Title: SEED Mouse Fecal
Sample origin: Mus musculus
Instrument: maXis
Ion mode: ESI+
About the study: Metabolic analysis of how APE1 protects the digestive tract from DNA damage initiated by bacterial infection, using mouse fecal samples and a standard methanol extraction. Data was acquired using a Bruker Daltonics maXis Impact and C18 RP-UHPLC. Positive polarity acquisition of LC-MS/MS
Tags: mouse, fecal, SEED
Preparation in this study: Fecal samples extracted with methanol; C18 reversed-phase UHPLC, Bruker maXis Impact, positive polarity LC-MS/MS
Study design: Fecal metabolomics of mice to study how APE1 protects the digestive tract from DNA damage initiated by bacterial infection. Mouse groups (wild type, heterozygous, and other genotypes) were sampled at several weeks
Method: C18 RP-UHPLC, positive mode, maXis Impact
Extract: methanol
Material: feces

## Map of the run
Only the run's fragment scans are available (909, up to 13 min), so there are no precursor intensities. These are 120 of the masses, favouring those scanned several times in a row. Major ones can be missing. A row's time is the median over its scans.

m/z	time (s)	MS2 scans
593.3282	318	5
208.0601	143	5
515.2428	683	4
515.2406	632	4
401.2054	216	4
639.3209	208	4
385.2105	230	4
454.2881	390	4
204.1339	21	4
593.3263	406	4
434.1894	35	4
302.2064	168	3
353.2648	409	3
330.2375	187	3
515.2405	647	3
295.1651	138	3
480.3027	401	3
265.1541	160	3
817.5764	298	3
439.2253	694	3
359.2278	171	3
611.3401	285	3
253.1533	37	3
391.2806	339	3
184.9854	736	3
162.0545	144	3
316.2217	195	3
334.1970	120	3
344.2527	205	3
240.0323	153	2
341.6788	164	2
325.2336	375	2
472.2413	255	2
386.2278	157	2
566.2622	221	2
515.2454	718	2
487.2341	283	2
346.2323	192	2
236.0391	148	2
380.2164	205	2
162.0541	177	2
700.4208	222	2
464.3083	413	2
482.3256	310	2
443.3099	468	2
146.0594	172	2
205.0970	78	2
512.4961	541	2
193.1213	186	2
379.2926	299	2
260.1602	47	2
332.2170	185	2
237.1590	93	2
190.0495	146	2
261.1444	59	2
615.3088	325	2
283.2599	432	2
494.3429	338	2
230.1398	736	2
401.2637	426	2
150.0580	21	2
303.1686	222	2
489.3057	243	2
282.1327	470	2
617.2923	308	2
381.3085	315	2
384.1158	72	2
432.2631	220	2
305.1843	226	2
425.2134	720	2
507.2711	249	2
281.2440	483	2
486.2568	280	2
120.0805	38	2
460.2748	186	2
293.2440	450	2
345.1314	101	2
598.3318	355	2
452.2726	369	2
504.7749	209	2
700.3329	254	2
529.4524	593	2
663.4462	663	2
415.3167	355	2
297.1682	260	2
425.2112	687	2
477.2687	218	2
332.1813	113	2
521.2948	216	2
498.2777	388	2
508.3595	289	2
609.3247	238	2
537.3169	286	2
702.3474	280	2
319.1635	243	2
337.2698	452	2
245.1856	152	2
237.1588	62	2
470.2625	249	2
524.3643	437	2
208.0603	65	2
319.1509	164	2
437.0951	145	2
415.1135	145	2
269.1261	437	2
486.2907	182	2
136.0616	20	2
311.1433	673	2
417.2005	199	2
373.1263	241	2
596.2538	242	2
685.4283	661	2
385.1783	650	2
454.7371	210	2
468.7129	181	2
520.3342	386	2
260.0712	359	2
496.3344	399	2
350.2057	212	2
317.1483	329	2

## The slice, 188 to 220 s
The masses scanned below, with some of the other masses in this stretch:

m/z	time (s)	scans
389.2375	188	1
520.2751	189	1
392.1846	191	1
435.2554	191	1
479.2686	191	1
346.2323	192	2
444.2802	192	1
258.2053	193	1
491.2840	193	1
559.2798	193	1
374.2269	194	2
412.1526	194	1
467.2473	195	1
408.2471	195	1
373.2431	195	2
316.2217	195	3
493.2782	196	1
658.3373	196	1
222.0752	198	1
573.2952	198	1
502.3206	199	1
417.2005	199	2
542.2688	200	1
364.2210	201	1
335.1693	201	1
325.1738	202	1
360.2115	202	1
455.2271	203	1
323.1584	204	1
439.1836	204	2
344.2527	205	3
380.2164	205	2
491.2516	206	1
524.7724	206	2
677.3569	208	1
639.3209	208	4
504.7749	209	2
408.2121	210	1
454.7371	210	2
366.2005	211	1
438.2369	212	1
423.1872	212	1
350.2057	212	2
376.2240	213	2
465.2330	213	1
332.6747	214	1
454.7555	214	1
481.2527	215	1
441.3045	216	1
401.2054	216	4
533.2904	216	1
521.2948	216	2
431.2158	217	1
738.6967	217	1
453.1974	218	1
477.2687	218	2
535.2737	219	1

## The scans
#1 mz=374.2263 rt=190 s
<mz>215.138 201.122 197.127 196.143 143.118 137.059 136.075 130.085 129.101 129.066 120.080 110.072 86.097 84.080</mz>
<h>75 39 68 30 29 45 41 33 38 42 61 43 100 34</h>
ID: Best ion formula, uncertain: C17H32N3O6+. (p = 0.65).
Peaks: 215.138 = C10H19N2O3+ (C7H13NO3 lost) | 201.122 = C9H17N2O3+ (C8H15NO3 lost) | 197.127 = C10H17N2O2+ (C7H15NO4 lost) | 196.143 = C10H18N3O+ (C7H14O5 lost) | 143.118 = C7H15N2O+ | 137.059 = C8H9O2+ | 136.075 = C8H10NO+ | 130.085 = C6H12NO2+ | 129.101 = C6H13N2O+ | 129.066 = C5H9N2O2+ | 120.080 = C8H10N+ | 86.097 = C5H12N+ | 84.080 = C5H10N+

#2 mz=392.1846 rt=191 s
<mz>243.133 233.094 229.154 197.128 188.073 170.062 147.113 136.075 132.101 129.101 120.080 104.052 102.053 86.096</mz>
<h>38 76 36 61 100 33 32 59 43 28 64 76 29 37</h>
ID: Ion C16H30N3O6S+, likely [M+H]+ of C16H29N3O6S; structure open. (p = 0.88).
Peaks: 243.133 = C11H19N2O4+ (C5H11NO2S lost) | 233.094 = C9H17N2O3S+ (C7H13NO3 lost) | 229.154 = C11H21N2O3+ (C5H9NO3S lost) | 197.128 = C10H17N2O2+ (C6H13NO4S lost) | 188.073 = C8H14NO2S+ | 170.062 = C8H12NOS+ | 147.113 = C6H15N2O2+ | 136.075 = C8H10NO+ | 132.101 = C6H14NO2+ | 129.101 = C6H13N2O+ | 120.080 = C8H10N+ | 104.052 = C4H10NS+ | 102.053 = C4H8NO2+ | 86.096 = C5H12N+

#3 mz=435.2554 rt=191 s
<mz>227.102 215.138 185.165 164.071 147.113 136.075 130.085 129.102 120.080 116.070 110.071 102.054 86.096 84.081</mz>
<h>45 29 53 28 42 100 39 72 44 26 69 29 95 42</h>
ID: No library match. No confident formula. By mass alone: 116.070 C5H10NO2+, 102.054 C4H8NO2+, 86.096 C5H12N+, 84.081 C5H10N+.

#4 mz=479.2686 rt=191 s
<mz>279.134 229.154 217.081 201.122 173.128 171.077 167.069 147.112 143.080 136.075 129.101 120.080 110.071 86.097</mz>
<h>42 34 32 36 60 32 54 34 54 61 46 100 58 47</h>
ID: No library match. No confident formula. By mass alone: 86.097 C5H12N+.

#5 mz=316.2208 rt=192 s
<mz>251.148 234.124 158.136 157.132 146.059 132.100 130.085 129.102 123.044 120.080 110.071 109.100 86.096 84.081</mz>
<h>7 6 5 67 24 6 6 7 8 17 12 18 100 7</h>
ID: Best ion formula, uncertain: C15H30N3O4+. (p = 0.69).
Peaks: 157.132 = C8H17N2O+ (C7H13NO3 lost) | 146.059 = C9H8NO+ | 132.100 = C6H14NO2+ (C9H16N2O2 lost) | 130.085 = C6H12NO2+ (C9H18N2O2 lost) | 129.102 = C6H13N2O+ (C9H17NO3 lost) | 123.044 = C7H7O2+ | 120.080 = C8H10N+ | 110.071 = C5H8N3+ | 109.100 = C8H13+ | 86.096 = C5H12N+ | 84.081 = C5H10N+

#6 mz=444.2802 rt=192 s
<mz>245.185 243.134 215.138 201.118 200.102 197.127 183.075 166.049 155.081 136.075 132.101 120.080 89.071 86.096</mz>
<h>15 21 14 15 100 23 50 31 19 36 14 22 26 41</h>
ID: Ion C20H38N5O6+, likely [M+H]+ of C20H37N5O6; structure open. (p = 0.94).
Peaks: 245.185 = C12H25N2O3+ (C8H13N3O3 lost) | 215.138 = C10H19N2O3+ | 200.102 = C8H14N3O3+ | 197.127 = C10H17N2O2+ | 183.075 = C8H11N2O3+ | 166.049 = C8H8NO3+ | 155.081 = C7H11N2O2+ | 136.075 = C8H10NO+ | 132.101 = C6H14NO2+ | 120.080 = C8H10N+ | 89.071 = C3H9N2O+ | 86.096 = C5H12N+

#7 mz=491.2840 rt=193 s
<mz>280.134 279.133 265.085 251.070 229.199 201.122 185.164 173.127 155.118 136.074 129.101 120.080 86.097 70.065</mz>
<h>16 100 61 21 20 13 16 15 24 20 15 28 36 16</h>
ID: Ion C25H39N4O6+, likely [M+H]+ of C25H38N4O6; structure open. (p = 0.74).
Peaks: 279.133 = C14H19N2O4+ | 265.085 = C17H13O3+ | 251.070 = C16H11O3+ | 229.199 = C11H25N4O+ | 201.122 = C9H17N2O3+ | 185.164 = C10H21N2O+ | 173.127 = C8H17N2O2+ | 155.118 = C8H15N2O+ | 136.074 = C8H10NO+ | 129.101 = C6H13N2O+ | 120.080 = C8H10N+ | 86.097 = C5H12N+ | 70.065 = C4H8N+
Chance of each structure for C25H38N4O6 [M+H]+: CCC(C)C(N)C(=O)NC(C(=O)N1CCCC1C(=O)NC(Cc1ccc(O)cc1)C(=O)O)C(C)C (in silico) 6% | CC(C)CC(N)C(=O)NC(C(=O)N1CCCC1C(=O)NC(Cc1ccc(O)cc1)C(=O)O)C(C)C (in silico) 4% | not listed 90%

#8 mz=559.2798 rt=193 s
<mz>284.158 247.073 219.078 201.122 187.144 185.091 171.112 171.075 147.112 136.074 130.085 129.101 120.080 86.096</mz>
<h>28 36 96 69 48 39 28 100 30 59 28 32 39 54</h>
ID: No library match. No confident formula. By mass alone: 86.096 C5H12N+.

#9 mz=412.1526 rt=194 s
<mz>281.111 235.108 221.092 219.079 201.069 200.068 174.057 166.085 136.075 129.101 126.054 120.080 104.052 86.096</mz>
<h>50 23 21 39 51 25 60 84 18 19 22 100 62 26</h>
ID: Likely Met-Asp-Phe, CSCCC(N)C(=O)NC(CC(=O)O)C(=O)NC(Cc1ccccc1)C(=O)O or a close isomer (C18H25N3O6S, [M+H]+). (p = 0.75). Likely class: Polypeptides.
Peaks: 174.057 = C7H12NO2S+ | 166.085 = C9H12NO2+ | 136.075 = C8H10NO+ | 129.101 = C6H13N2O+ | 126.054 = C6H8NO2+ | 120.080 = C8H10N+ | 104.052 = C4H10NS+ | 86.096 = C5H12N+

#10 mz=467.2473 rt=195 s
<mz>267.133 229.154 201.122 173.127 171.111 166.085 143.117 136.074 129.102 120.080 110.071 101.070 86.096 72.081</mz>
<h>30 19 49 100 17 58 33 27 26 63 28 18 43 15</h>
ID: Ion C22H35N4O7+, likely [M+H]+ of C22H34N4O7; structure open. (p = 0.97). Likely class: Polypeptides.
Peaks: 267.133 = C13H19N2O4+ | 229.154 = C11H21N2O3+ | 201.122 = C9H17N2O3+ | 173.127 = C8H17N2O2+ | 171.111 = C8H15N2O2+ | 166.085 = C9H12NO2+ | 143.117 = C7H15N2O+ | 136.074 = C8H10NO+ | 129.102 = C6H13N2O+ | 120.080 = C8H10N+ | 110.071 = C5H8N3+ | 101.070 = C4H9N2O+ | 86.096 = C5H12N+ | 72.081 = C4H10N+
Chance of each structure for C22H34N4O7 [M+H]+: CC(C)CC(NC(=O)C(N)CO)C(=O)NC(C(=O)NC(Cc1ccccc1)C(=O)O)C(C)O (in silico) 7% | CCC(C)C(NC(=O)C(N)CO)C(=O)NC(C(=O)NC(Cc1ccccc1)C(=O)O)C(C)O (in silico) 5% | not listed 88%

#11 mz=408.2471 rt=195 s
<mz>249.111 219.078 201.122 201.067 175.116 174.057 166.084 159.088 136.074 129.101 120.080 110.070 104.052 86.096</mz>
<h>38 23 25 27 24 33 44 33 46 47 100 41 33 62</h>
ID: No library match. No confident formula. By mass alone: 86.096 C5H12N+.

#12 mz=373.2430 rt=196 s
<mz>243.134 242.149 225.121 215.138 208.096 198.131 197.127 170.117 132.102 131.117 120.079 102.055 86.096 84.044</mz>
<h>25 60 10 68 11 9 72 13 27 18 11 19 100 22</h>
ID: Ion C17H33N4O5+, likely [M+H]+ of C17H32N4O5; structure open. (p = 0.87).
Peaks: 242.149 = C11H20N3O3+ (C6H13NO2 lost) | 225.121 = C11H17N2O3+ (C6H16N2O2 lost) | 215.138 = C10H19N2O3+ (C7H14N2O2 lost) | 197.127 = C10H17N2O2+ (C7H16N2O3 lost) | 170.117 = C9H16NO2+ | 132.102 = C6H14NO2+ | 131.117 = C6H15N2O+ | 120.079 = C8H10N+ | 102.055 = C4H8NO2+ | 86.096 = C5H12N+ | 84.044 = C4H6NO+

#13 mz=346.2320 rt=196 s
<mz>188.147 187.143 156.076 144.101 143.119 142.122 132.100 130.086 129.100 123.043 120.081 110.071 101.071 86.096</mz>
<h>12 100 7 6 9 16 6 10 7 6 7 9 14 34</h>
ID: Ion C16H32N3O5+, likely [M+H]+ of C16H31N3O5; structure open. (p = 0.95). Likely class: Polypeptides.
Peaks: 187.143 = C9H19N2O2+ (C7H13NO3 lost) | 156.076 = C6H10N3O2+ (C10H22O3 lost) | 144.101 = C7H14NO2+ | 142.122 = C8H16NO+ | 132.100 = C6H14NO2+ | 130.086 = C6H12NO2+ | 129.100 = C6H13N2O+ | 123.043 = C7H7O2+ | 120.081 = C8H10N+ | 110.071 = C5H8N3+ | 101.071 = C4H9N2O+ | 86.096 = C5H12N+
Chance of each structure for C16H31N3O5 [M+H]+: Thr-Ile-Leu, CCC(C)C(NC(=O)C(N)C(C)O)C(=O)NC(CC(C)C)C(=O)O 10% | Thr-Ile-Ile, CCC(C)C(NC(=O)C(NC(=O)C(N)C(C)O)C(C)CC)C(=O)O 8% | Thr-Leu-Ile, CCC(C)C(NC(=O)C(CC(C)C)NC(=O)C(N)C(C)O)C(=O)O 5% | Thr-Leu-Leu, CC(C)CC(NC(=O)C(CC(C)C)NC(=O)C(N)C(C)O)C(=O)O 4% | not listed 73%

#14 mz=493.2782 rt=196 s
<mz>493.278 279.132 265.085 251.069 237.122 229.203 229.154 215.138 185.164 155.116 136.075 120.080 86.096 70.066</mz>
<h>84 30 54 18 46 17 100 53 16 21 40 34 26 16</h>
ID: Ion C28H37N4O4+, likely [M+H]+ of C28H36N4O4; structure open. This scan alone may not settle the call. (p = 0.82).
Peaks: 493.278 = C28H37N4O4+ (precursor) | 279.132 = C14H19N2O4+ | 265.085 = C17H13O3+ | 251.069 = C16H11O3+ | 237.122 = C12H17N2O3+ | 229.203 = C11H25N4O+ | 229.154 = C11H21N2O3+ | 215.138 = C10H19N2O3+ | 185.164 = C10H21N2O+ | 155.116 = C8H15N2O+ | 136.075 = C8H10NO+ | 120.080 = C8H10N+ | 86.096 = C5H12N+ | 70.066 = C4H8N+
Chance of each structure for C28H36N4O4 [M+H]+: O=C1C2c3cc(ccc3OC2c2ccc(O)cc2)C2CC(O)=NCCCN1CCCCNCCCN2 22% | O=C1CC2NCCCNCCCCN(CCCN1)C(=O)C=Cc1ccc(O)c(c1)Oc1ccc2cc1 12% | O=C1CC2NCCCNCCCCN(CCCN1)C(=O)C1c3c(cccc32)OC1c1ccc(O)cc1 12% | not listed 54%

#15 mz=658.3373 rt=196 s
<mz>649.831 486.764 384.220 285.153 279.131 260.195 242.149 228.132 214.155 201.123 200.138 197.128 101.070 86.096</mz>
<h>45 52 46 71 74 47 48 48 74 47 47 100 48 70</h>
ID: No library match. No confident formula. By mass alone: 101.070 C4H9N2O+, 86.096 C5H12N+.

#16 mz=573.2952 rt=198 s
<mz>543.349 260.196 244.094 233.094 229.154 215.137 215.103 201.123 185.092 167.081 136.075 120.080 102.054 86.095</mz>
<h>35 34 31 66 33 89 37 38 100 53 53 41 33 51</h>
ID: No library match. No confident formula. By mass alone: 102.054 C4H8NO2+, 86.095 C5H12N+.

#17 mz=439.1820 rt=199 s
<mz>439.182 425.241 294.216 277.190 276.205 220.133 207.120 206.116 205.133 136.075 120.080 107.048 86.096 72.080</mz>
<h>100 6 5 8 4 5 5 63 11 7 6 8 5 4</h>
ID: Best ion formula, uncertain: C24H27N2O6+. This scan alone may not settle the call. (p = 0.67).
Peaks: 439.182 = C24H27N2O6+ (precursor) | 220.133 = C13H18NO2+ | 206.116 = C12H16NO2+ | 205.133 = C12H17N2O+ | 136.075 = C8H10NO+ | 120.080 = C8H10N+ | 107.048 = C7H7O+ | 86.096 = C5H12N+ | 72.080 = C4H10N+

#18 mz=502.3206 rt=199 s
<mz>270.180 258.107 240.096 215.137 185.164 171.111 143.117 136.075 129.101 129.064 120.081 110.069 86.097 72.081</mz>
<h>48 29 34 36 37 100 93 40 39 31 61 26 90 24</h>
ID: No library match. No confident formula. By mass alone: 86.097 C5H12N+, 72.081 C4H10N+.

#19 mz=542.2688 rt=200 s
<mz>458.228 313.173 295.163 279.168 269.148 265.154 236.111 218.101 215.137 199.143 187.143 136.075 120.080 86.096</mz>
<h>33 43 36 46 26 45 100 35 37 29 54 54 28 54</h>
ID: Ion C25H40N3O10+, likely [M+H]+ of C25H39N3O10; structure open. (p = 0.92). Likely class: Carboxylic acids and derivatives. This scan alone may not settle the call.
Peaks: 458.228 = C24H32N3O6+ | 313.173 = C15H25N2O5+ | 295.163 = C15H23N2O4+ | 279.168 = C15H23N2O3+ | 269.148 = C13H21N2O4+ | 236.111 = C9H18NO6+ | 218.101 = C9H16NO5+ | 215.137 = C10H19N2O3+ | 199.143 = C10H19N2O2+ | 187.143 = C9H19N2O2+ | 136.075 = C8H10NO+ | 120.080 = C8H10N+ | 86.096 = C5H12N+
Chance of each structure for C25H39N3O10 [M+H]+: CCC(C)C(NC(=O)C(NCC(=O)C(O)C(O)C(O)CO)C(C)O)C(=O)NC(Cc1ccccc1)C(=O)O (in silico) 7% | CC(C)CC(NC(=O)C(NCC(=O)C(O)C(O)C(O)CO)C(C)O)C(=O)NC(Cc1ccccc1)C(=O)O (in silico) 6% | not listed 87%

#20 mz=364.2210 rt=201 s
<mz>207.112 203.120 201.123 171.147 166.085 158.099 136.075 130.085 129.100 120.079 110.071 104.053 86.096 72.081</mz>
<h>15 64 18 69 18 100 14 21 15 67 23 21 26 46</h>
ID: Ion C19H30N3O4+, likely [M+H]+ of C19H29N3O4; structure open. (p = 0.78). Likely class: Polypeptides.
Peaks: 207.112 = C11H15N2O2+ (C8H15NO2 lost) | 201.123 = C9H17N2O3+ (C10H13NO lost) | 171.147 = C9H19N2O+ (C10H11NO3 lost) | 166.085 = C9H12NO2+ (C10H18N2O2 lost) | 136.075 = C8H10NO+ | 130.085 = C6H12NO2+ | 129.100 = C6H13N2O+ | 120.079 = C8H10N+ | 110.071 = C5H8N3+ | 86.096 = C5H12N+ | 72.081 = C4H10N+

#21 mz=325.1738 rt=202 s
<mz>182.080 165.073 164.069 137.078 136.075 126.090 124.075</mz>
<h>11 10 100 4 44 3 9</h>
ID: Best ion formula, uncertain: C16H25N2O5+. The call may need more than this one scan. (p = 0.69).
Peaks: 182.080 = C9H12NO3+ (C7H13NO2 lost) | 164.069 = C9H10NO2+ (C7H15NO3 lost) | 136.075 = C8H10NO+ (C8H15NO4 lost) | 124.075 = C7H10NO+

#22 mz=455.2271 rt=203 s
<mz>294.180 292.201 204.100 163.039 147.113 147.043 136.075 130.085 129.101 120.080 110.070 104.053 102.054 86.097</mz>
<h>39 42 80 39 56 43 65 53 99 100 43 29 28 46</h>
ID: Best ion formula, uncertain: C19H36N4NaO5S+. Another ion of the same compound would help confirm this. (p = 0.54).
Peaks: 163.039 = C9H7O3+ | 136.075 = C8H10NO+ | 130.085 = C6H12NO2+ | 129.101 = C6H13N2O+ | 120.080 = C8H10N+ | 104.053 = C4H10NS+ | 102.054 = C4H8NO2+ | 86.097 = C5H12N+

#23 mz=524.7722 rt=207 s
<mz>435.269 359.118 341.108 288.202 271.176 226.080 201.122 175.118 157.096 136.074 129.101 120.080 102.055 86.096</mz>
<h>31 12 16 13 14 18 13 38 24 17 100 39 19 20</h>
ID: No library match. No confident formula. By mass alone: 102.055 C4H8NO2+, 86.096 C5H12N+.

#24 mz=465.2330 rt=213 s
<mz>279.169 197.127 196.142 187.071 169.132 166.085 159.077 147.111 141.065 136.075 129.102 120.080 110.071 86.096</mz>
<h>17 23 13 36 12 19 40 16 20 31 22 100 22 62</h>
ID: Ion C22H33N4O7+, likely [M+H]+ of C22H32N4O7; structure open. (p = 0.86).
Peaks: 197.127 = C10H17N2O2+ | 196.142 = C10H18N3O+ | 187.071 = C7H11N2O4+ | 169.132 = C9H17N2O+ | 166.085 = C9H12NO2+ | 159.077 = C6H11N2O3+ | 147.111 = C6H15N2O2+ | 141.065 = C6H9N2O2+ | 136.075 = C8H10NO+ | 129.102 = C6H13N2O+ | 120.080 = C8H10N+ | 110.071 = C5H8N3+ | 86.096 = C5H12N+

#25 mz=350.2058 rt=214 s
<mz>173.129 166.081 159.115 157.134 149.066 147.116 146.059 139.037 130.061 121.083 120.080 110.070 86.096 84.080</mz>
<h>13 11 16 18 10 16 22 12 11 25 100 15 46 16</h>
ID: Best ion formula, uncertain: C18H28N3O4+. (p = 0.56).
Peaks: 173.129 = C8H17N2O2+ (C10H11NO2 lost) | 166.081 = C4H12N3O4+ (C14H16 lost) | 159.115 = C12H15+ (C6H13N3O4 lost) | 157.134 = C8H17N2O+ (C10H11NO3 lost) | 147.116 = C11H15+ | 146.059 = C9H8NO+ | 139.037 = C7H7O3+ | 130.061 = C4H8N3O2+ | 120.080 = C8H10N+ | 110.070 = C5H8N3+ | 86.096 = C5H12N+ | 84.080 = C5H10N+
Chance of each structure for C18H27N3O4 [M+H]+: Leu-Ala-Phe, CC(C)CC(N)C(=O)NC(C)C(=O)NC(Cc1ccccc1)C(=O)O 15% | Ala-Leu-Phe, CC(C)CC(NC(=O)C(C)N)C(=O)NC(Cc1ccccc1)C(=O)O 9% | Ala-Ile-Phe, CCC(C)C(NC(=O)C(C)N)C(=O)NC(Cc1ccccc1)C(=O)O 4% | Ala-Phe-Leu, CC(C)CC(NC(=O)C(Cc1ccccc1)NC(=O)C(C)N)C(=O)O 3% | not listed 69%

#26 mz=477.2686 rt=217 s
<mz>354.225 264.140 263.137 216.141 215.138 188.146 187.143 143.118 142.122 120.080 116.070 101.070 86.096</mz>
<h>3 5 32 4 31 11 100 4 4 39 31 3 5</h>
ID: Ion C24H37N4O6+, likely [M+H]+ of C24H36N4O6; structure open. This scan alone may not settle the call. (p = 0.83).
Peaks: 263.137 = C14H19N2O3+ | 215.138 = C10H19N2O3+ | 187.143 = C9H19N2O2+ | 120.080 = C8H10N+ | 116.070 = C5H10NO2+ | 86.096 = C5H12N+
Chance of each structure for C24H36N4O6 [M+H]+: CC(C)CC(NC(=O)C(N)C(C)O)C(=O)NC(Cc1ccccc1)C(=O)N1CCCC1C(=O)O (in silico) 8% | CCC(C)C(NC(=O)C(N)C(C)O)C(=O)NC(Cc1ccccc1)C(=O)N1CCCC1C(=O)O (in silico) 6% | not listed 86%

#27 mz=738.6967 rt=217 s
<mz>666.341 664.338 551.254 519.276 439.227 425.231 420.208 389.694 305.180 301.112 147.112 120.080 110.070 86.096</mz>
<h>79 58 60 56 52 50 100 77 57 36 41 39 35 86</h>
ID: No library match. No confident formula. By mass alone: 86.096 C5H12N+.

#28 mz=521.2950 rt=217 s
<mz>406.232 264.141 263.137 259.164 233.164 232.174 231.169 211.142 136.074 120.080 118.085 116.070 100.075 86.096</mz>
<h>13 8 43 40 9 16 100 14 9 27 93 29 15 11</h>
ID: Best ion formula, uncertain: C26H41N4O7+. (p = 0.51).
Peaks: 406.232 = C21H32N3O5+ (C5H9NO2 lost) | 263.137 = C14H19N2O3+ | 259.164 = C12H23N2O4+ | 233.164 = C14H21N2O+ | 231.169 = C11H23N2O3+ | 211.142 = C11H19N2O2+ | 136.074 = C8H10NO+ | 120.080 = C8H10N+ | 118.085 = C5H12NO2+ | 116.070 = C5H10NO2+ | 100.075 = C5H10NO+ | 86.096 = C5H12N+

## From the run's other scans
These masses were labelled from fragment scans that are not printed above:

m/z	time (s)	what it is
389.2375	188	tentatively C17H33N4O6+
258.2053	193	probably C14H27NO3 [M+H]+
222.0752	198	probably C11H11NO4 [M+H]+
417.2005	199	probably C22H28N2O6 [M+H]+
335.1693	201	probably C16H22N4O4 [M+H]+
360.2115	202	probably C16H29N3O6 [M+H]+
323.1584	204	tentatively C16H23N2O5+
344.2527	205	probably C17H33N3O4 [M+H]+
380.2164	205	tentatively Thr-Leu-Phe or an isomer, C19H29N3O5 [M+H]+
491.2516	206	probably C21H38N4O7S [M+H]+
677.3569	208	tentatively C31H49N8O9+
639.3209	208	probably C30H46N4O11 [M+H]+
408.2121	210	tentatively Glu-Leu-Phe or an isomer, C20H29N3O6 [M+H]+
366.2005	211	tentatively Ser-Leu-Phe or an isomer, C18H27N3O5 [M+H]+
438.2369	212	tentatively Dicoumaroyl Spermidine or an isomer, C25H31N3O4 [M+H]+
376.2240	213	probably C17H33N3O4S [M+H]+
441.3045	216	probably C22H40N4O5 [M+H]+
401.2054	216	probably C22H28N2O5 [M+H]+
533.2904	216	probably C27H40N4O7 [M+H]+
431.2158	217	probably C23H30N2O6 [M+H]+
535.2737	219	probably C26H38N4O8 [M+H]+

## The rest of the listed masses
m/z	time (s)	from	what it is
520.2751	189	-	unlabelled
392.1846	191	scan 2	probably C16H29N3O6S [M+H]+
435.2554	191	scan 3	unlabelled
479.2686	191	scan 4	unlabelled
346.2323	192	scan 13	probably C16H31N3O5 [M+H]+
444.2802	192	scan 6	probably C20H37N5O6 [M+H]+
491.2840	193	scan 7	probably C25H38N4O6 [M+H]+
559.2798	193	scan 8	unlabelled
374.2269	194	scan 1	tentatively C17H32N3O6+
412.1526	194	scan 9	likely Met-Asp-Phe or an isomer, C18H25N3O6S [M+H]+
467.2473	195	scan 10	probably C22H34N4O7 [M+H]+
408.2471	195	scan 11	unlabelled
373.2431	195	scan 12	probably C17H32N4O5 [M+H]+
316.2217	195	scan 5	tentatively C15H30N3O4+
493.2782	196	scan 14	probably C28H36N4O4 [M+H]+
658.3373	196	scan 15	unlabelled
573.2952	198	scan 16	unlabelled
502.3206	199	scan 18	unlabelled
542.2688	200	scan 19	probably C25H39N3O10 [M+H]+
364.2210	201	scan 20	probably C19H29N3O4 [M+H]+
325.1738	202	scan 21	tentatively C16H25N2O5+
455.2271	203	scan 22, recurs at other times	tentatively C19H36N4NaO5S+ (perhaps background, or a peak's tail)
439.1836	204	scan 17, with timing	tentatively C24H27N2O6+, though it may just be [M+Na]+ of the molecule that gives 417.2005 (C22H28N2O6)
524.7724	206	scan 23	unlabelled
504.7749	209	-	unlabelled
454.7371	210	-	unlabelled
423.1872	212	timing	probably [M+Na]+ of the molecule that gives 401.2054 (C22H28N2O5)
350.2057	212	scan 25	tentatively C18H28N3O4+
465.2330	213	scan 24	probably C22H32N4O7 [M+H]+
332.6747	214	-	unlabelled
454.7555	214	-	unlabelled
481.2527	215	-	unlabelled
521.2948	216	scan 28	tentatively C26H41N4O7+
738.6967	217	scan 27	unlabelled
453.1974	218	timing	probably [M+Na]+ of the molecule that gives 431.2158 (C23H30N2O6)
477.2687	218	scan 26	probably C24H36N4O6 [M+H]+

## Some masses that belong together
- At 216 s, 2 masses probably come from one molecule, C22H28N2O5: 401.2054 [M+H]+ and 423.1872 [M+Na]+.
- At 217 s, 2 masses probably come from one molecule, C23H30N2O6: 431.2158 [M+H]+ and 453.1974 [M+Na]+.